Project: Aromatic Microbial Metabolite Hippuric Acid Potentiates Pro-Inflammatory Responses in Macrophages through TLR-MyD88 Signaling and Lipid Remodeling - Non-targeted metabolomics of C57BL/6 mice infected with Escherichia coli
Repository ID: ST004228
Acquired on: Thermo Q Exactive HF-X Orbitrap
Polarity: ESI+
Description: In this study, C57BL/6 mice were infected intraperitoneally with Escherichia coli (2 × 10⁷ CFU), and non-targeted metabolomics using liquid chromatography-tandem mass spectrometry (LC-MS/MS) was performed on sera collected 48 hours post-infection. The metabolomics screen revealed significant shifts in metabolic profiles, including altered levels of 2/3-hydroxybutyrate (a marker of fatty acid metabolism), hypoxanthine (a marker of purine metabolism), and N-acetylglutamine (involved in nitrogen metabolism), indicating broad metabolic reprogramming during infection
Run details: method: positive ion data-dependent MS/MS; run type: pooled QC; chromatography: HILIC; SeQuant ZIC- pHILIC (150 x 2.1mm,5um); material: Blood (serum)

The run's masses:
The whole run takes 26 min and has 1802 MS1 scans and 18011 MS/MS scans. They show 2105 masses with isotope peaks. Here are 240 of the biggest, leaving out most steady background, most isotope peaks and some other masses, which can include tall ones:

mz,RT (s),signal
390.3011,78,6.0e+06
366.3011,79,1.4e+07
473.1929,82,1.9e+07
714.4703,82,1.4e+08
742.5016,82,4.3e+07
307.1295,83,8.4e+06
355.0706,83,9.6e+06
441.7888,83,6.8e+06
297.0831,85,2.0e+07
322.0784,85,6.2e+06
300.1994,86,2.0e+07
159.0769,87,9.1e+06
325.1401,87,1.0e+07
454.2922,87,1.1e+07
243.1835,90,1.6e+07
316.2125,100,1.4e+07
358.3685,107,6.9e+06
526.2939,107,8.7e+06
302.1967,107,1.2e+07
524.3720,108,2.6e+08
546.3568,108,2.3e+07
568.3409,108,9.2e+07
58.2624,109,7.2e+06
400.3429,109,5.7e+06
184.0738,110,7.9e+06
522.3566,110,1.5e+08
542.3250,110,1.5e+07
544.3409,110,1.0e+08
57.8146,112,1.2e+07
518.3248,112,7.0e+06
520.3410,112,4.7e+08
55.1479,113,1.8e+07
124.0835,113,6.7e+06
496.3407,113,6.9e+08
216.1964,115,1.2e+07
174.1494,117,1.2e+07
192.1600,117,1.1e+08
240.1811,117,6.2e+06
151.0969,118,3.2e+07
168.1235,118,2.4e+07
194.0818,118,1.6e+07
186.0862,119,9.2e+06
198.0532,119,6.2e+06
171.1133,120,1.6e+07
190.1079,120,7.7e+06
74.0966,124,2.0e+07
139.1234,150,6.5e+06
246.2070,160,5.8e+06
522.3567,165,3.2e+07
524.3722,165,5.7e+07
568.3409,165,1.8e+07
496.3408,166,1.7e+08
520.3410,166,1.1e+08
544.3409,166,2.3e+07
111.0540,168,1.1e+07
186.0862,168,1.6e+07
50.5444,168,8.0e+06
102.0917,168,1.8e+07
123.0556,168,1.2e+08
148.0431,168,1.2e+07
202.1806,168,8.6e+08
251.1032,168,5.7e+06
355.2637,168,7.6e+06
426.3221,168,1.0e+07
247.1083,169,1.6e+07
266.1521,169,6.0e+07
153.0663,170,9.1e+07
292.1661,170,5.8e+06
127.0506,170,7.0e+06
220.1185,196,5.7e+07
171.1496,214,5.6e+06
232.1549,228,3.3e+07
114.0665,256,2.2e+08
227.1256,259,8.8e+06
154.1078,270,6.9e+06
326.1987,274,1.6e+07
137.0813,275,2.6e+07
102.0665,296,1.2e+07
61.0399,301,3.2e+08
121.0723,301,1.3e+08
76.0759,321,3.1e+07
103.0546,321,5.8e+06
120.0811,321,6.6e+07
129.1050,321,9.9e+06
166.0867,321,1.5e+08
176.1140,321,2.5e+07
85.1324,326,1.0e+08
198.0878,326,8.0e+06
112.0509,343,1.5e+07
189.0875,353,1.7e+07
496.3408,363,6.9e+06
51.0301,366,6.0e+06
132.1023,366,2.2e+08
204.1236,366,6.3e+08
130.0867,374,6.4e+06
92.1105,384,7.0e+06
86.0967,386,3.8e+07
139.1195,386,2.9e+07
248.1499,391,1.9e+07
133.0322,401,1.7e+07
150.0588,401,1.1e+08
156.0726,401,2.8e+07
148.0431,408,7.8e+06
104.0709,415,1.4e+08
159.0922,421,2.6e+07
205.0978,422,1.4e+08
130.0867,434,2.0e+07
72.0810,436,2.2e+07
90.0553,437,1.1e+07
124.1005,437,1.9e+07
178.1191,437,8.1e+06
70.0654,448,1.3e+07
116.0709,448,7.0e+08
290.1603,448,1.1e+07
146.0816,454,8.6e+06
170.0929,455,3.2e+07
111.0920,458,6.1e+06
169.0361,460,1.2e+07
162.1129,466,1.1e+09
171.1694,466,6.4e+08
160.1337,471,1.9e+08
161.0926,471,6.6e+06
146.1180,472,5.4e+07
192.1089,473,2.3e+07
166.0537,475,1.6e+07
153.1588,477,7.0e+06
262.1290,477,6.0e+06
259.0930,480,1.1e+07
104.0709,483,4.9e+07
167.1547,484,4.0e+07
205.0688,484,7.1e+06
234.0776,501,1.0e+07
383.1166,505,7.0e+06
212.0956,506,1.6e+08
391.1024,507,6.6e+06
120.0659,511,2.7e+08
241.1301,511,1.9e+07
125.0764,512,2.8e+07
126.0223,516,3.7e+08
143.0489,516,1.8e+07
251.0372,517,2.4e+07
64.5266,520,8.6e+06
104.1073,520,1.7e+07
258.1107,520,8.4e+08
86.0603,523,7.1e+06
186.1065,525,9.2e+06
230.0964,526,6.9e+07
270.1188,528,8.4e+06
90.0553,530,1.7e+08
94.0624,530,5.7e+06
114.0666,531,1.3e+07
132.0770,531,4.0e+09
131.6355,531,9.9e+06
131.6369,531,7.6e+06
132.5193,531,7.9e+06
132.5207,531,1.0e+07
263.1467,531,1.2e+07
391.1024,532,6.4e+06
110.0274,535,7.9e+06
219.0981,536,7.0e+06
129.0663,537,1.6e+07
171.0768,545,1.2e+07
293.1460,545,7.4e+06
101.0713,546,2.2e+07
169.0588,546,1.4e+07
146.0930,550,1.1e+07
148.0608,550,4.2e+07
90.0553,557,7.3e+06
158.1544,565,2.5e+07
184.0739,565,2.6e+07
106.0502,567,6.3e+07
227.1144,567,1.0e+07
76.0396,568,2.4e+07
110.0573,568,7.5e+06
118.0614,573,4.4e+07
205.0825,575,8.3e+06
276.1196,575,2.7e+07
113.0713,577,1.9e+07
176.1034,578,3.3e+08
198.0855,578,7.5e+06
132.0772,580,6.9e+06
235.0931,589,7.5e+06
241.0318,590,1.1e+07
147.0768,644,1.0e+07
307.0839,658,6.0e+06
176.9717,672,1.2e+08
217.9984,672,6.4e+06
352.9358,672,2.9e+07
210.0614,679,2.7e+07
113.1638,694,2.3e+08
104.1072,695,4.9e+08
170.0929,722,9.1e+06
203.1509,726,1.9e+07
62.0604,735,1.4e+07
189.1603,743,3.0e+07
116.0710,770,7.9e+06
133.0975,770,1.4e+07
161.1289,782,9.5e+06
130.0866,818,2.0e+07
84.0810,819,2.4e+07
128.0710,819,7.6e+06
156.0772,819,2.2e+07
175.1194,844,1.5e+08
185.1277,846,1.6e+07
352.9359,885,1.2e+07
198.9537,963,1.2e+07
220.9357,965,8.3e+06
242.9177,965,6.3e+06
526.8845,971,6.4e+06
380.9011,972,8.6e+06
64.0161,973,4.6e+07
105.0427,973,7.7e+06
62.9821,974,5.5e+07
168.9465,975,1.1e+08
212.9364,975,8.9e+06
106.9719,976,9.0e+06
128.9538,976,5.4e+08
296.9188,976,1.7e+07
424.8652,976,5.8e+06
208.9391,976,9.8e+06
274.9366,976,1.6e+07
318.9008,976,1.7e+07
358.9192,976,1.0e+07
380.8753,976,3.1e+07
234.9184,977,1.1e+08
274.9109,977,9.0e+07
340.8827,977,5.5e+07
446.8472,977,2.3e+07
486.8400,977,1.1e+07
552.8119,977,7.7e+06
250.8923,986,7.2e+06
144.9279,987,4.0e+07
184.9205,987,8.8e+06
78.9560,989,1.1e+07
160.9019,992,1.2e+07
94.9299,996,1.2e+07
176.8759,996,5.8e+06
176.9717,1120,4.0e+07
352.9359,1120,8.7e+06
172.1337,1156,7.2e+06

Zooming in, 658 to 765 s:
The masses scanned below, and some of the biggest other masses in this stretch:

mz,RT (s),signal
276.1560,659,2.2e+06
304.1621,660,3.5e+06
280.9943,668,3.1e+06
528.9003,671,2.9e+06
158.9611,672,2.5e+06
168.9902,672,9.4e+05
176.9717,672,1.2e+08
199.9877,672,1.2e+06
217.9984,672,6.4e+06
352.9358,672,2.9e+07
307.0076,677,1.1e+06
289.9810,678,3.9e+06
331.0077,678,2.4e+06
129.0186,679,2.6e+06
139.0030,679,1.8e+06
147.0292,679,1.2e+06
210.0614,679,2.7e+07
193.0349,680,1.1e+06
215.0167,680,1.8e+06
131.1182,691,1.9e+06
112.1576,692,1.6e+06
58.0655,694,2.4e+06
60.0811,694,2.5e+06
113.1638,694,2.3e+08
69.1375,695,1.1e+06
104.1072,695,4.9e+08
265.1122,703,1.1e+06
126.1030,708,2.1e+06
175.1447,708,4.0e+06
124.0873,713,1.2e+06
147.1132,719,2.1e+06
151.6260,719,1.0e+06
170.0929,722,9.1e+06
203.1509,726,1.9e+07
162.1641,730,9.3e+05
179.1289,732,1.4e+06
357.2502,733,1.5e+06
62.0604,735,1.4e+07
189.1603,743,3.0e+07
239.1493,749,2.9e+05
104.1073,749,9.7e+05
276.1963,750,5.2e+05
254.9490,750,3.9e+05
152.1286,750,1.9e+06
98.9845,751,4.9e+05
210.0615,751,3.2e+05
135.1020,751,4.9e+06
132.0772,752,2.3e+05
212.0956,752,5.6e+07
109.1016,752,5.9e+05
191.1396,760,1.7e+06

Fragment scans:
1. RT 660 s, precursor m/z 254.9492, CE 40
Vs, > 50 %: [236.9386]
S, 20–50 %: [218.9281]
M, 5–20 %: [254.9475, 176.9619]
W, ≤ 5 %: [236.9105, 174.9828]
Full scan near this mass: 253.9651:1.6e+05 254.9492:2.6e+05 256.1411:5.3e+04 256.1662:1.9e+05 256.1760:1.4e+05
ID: Likely inorganic or metal-containing ion.

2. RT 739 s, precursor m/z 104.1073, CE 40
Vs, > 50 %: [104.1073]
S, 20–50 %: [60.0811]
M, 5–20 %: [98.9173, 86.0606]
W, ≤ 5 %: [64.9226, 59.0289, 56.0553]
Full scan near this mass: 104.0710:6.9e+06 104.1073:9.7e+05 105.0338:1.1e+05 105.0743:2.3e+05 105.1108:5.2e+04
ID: Ion formula C5H14NO+; adduct and structure open. The spectrum may be mixed.

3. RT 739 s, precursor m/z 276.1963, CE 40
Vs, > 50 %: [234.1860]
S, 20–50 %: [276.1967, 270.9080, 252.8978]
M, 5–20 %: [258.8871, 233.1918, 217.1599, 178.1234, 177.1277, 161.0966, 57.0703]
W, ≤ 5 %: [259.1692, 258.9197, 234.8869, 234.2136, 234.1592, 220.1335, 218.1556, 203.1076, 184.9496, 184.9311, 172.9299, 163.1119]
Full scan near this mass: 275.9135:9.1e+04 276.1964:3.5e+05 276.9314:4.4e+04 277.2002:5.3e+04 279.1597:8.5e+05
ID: Ion formula C17H26NO2+; adduct and structure open.
Chance of each structure for C17H25NO2 [M+H]+: CC(C)(C)c1cc(C2CC(=O)N2)cc(C(C)(C)C)c1O (in silico) (10%); 3-(3,5-ditert-butyl-2-hydroxyphenyl)prop-2-enamide, CC(C)(C)c1cc(C=CC(N)=O)c(O)c(C(C)(C)C)c1 (3%); none of these (87%)

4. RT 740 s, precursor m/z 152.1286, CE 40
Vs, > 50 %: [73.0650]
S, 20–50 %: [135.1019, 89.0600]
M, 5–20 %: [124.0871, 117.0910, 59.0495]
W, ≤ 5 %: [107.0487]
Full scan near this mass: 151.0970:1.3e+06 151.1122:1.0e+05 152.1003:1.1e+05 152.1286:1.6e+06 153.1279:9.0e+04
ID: Ion C6H18NO3+, likely [M+NH4]+ of C6H14O3; structure open. Likely class: Organooxygen compounds.
Chance of each structure for C6H14O3 [M+NH4]+: 2-(2-Ethoxyethoxy)ethanol, CCOCCOCCO (60%); none of these (40%)

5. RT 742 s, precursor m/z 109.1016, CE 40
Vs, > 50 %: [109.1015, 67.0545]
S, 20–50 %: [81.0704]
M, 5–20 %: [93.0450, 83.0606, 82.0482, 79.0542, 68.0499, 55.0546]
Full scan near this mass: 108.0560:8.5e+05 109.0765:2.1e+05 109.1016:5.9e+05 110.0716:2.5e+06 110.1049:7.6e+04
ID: Ion formula C8H13+; adduct and structure open.

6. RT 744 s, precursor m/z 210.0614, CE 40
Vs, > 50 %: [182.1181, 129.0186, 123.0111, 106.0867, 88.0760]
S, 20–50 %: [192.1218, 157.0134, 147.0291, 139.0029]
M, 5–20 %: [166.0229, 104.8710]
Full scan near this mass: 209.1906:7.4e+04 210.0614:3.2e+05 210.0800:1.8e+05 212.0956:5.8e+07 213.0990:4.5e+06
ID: Ion formula C6H12NO7+; adduct and structure open. Likely class: Carboxylic acids and derivatives.

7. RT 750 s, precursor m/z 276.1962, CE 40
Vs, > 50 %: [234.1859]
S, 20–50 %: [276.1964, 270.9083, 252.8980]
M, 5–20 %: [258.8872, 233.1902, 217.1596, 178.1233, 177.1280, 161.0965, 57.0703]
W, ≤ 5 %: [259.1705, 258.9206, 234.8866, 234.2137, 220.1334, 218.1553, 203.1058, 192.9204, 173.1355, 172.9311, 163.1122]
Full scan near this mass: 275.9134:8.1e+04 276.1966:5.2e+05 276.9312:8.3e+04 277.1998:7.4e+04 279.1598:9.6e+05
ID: Ion formula C17H26NO2+; adduct and structure open.
Chance of each structure for C17H25NO2 [M+H]+: CC(C)(C)c1cc(C2CC(=O)N2)cc(C(C)(C)C)c1O (in silico) (10%); 3-(3,5-ditert-butyl-2-hydroxyphenyl)prop-2-enamide, CC(C)(C)c1cc(C=CC(N)=O)c(O)c(C(C)(C)C)c1 (3%); none of these (87%)

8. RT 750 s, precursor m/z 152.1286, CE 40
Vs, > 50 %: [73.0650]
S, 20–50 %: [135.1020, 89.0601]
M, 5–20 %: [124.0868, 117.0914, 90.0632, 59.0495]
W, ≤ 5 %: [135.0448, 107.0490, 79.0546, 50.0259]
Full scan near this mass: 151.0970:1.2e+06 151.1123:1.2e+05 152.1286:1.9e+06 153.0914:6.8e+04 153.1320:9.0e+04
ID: Ion C6H18NO3+, likely [M+NH4]+ of C6H14O3; structure open. Likely class: Organooxygen compounds.
Chance of each structure for C6H14O3 [M+NH4]+: 2-(2-Ethoxyethoxy)ethanol, CCOCCOCCO (60%); none of these (40%)

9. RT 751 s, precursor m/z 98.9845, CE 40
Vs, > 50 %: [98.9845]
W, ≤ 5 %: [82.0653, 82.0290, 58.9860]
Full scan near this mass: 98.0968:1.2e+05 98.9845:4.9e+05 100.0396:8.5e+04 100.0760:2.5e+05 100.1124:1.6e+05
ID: Ion formula H4O4P+; adduct and structure open. May be an in-source fragment.

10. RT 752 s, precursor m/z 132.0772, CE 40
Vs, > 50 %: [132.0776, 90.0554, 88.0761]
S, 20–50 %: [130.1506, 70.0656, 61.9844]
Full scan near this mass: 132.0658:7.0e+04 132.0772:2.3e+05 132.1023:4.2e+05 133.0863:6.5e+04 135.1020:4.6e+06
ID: Ion C4H10N3O2+, likely [M+H]+ of C4H9N3O2; structure open. The spectrum may be mixed.

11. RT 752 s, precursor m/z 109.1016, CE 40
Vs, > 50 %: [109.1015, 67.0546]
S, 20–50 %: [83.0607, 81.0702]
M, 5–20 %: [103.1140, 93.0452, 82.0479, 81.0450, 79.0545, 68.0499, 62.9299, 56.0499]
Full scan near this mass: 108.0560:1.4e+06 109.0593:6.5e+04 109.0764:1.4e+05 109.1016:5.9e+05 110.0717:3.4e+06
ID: Ion formula C8H13+; adduct and structure open.

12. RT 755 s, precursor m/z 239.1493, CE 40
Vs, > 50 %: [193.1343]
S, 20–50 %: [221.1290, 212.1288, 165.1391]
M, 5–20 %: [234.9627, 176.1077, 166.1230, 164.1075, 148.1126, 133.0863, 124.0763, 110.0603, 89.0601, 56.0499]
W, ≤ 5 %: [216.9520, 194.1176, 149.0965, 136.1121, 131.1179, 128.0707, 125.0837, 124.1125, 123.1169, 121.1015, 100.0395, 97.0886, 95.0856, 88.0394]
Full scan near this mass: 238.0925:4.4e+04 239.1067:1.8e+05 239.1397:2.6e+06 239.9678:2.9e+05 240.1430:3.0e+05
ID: Low-mass fragments fit 166.1230 C10H16NO+, 165.1391 C10H17N2+, 164.1075 C10H14NO+, 110.0603 C6H8NO+, 56.0499 C3H6N+. No confident formula. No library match. The spectrum may be mixed.

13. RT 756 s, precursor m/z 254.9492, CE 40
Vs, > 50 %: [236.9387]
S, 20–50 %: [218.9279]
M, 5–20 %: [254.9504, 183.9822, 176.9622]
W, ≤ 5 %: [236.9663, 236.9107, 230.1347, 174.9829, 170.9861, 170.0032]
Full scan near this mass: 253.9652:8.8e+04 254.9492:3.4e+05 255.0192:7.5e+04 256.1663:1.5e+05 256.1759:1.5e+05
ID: Likely inorganic or metal-containing ion.

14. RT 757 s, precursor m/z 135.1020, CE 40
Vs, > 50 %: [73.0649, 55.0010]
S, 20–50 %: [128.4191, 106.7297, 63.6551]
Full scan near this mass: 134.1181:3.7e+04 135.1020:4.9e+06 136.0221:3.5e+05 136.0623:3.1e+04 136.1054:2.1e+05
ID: Ion formula C6H15O3+; adduct and structure open. This scan alone may not settle the call. Some main peaks are unassigned, so the spectrum may be mixed.

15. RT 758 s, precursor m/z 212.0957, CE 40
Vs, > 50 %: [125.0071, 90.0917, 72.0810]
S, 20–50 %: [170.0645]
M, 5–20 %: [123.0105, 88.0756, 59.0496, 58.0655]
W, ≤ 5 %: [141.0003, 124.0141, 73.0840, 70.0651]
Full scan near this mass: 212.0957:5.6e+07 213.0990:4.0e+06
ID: Ion C7H18NO4S+, likely [M+H]+ of C7H17NO4S; structure open. Likely class: Organic sulfonic acids and derivatives.
Chance of each structure for C7H17NO4S [M+H]+: C[N+](C)(CCO)CCCS(=O)(=O)[O-] (36%); CCN(CCO)CCCS(=O)(=O)O (in silico) (4%); none of these (60%)

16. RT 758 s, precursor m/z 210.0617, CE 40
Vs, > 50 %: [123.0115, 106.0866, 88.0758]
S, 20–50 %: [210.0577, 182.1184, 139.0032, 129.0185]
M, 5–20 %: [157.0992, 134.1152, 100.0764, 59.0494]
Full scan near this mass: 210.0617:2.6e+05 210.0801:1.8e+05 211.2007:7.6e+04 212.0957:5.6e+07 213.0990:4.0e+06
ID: Ion formula C6H12NO7+; adduct and structure open. This scan alone may not settle the call. The spectrum may be mixed.

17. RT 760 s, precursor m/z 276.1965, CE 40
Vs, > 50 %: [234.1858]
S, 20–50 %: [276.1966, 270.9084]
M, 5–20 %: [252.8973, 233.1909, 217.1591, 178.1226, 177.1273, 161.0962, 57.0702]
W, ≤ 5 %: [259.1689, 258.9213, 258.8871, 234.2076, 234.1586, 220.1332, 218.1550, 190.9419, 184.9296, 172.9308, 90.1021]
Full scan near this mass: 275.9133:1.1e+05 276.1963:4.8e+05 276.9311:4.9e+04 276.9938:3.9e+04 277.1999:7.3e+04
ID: Ion formula C17H26NO2+; adduct and structure open.
Chance of each structure for C17H25NO2 [M+H]+: CC(C)(C)c1cc(C2CC(=O)N2)cc(C(C)(C)C)c1O (in silico) (10%); 3-(3,5-ditert-butyl-2-hydroxyphenyl)prop-2-enamide, CC(C)(C)c1cc(C=CC(N)=O)c(O)c(C(C)(C)C)c1 (3%); none of these (87%)

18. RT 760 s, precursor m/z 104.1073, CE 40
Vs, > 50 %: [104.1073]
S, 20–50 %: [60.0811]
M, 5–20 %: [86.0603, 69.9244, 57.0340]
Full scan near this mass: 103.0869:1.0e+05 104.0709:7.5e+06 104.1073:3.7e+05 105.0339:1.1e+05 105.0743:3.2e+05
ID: Ion formula C5H14NO+; adduct and structure open. Likely class: Organonitrogen compounds.

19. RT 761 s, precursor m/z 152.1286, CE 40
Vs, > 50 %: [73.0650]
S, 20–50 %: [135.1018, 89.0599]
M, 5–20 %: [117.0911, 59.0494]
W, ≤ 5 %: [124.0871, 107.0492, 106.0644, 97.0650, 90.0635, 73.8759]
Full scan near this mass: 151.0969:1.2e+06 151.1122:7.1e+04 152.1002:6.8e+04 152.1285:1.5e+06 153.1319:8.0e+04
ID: Ion C6H18NO3+, likely [M+NH4]+ of C6H14O3; structure open. Likely class: Organooxygen compounds.
Chance of each structure for C6H14O3 [M+NH4]+: 2-(2-Ethoxyethoxy)ethanol, CCOCCOCCO (60%); none of these (40%)

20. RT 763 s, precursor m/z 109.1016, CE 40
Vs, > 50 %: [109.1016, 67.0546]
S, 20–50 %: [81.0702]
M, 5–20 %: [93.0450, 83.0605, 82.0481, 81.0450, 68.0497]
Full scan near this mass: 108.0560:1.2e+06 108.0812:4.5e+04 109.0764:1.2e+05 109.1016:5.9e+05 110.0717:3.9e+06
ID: Ion formula C8H13+; adduct and structure open.

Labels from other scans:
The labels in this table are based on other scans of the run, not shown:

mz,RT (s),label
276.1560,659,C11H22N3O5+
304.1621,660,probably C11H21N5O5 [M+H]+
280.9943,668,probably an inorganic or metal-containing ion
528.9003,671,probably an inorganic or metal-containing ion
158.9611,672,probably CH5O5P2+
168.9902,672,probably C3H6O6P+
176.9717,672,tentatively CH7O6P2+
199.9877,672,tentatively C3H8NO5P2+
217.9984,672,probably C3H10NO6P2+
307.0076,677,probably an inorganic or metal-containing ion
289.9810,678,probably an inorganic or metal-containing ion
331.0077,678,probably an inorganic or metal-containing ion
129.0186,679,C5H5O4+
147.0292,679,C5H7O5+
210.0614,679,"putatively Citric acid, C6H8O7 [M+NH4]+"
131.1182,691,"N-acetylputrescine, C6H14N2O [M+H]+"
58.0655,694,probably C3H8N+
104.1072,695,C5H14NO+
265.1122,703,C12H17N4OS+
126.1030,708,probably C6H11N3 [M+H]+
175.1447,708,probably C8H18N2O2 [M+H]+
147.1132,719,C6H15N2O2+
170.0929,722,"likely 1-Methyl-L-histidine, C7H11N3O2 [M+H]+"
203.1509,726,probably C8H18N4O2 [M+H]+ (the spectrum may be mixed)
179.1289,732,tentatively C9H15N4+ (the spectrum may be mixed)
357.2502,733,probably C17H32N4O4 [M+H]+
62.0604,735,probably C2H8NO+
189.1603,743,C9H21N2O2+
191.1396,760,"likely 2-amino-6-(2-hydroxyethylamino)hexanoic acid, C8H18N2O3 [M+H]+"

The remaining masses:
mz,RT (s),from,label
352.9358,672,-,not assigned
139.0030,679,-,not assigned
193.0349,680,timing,probably [M+H]+ of the molecule that gives 210.0614 (putatively Citric acid)
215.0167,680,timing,probably [M+Na]+ of the molecule that gives 210.0614 (putatively Citric acid)
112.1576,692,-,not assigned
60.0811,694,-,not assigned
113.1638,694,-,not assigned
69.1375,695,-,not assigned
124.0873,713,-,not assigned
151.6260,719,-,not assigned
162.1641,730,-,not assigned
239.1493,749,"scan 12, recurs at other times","not assigned (perhaps background, or a peak's tail)"
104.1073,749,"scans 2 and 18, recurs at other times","probably C5H14NO+ (the spectrum may be mixed) (perhaps background, or a peak's tail)"
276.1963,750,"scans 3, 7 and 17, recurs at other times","C17H26NO2+ (perhaps background, or a peak's tail)"
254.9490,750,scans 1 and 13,probably an inorganic or metal-containing ion
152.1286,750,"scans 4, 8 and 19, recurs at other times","probably C6H14O3 [M+NH4]+ (perhaps background, or a peak's tail)"
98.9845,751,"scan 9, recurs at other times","probably H4O4P+ (perhaps background, or a peak's tail)"
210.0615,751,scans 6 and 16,C6H12NO7+
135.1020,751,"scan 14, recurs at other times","probably C6H15O3+ (the spectrum may be mixed) (perhaps background, or a peak's tail)"
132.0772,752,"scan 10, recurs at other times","probably C4H9N3O2 [M+H]+ (the spectrum may be mixed) (perhaps background, or a peak's tail)"
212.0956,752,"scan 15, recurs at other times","probably C7H17NO4S [M+H]+ (perhaps background, or a peak's tail)"
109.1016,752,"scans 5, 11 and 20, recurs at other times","C8H13+ (perhaps background, or a peak's tail)"

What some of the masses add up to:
- At 679 s, 3 masses probably come from one molecule, putatively Citric acid (C6H8O7): 210.0614 [M+NH4]+, 193.0349 [M+H]+ and 215.0167 [M+Na]+.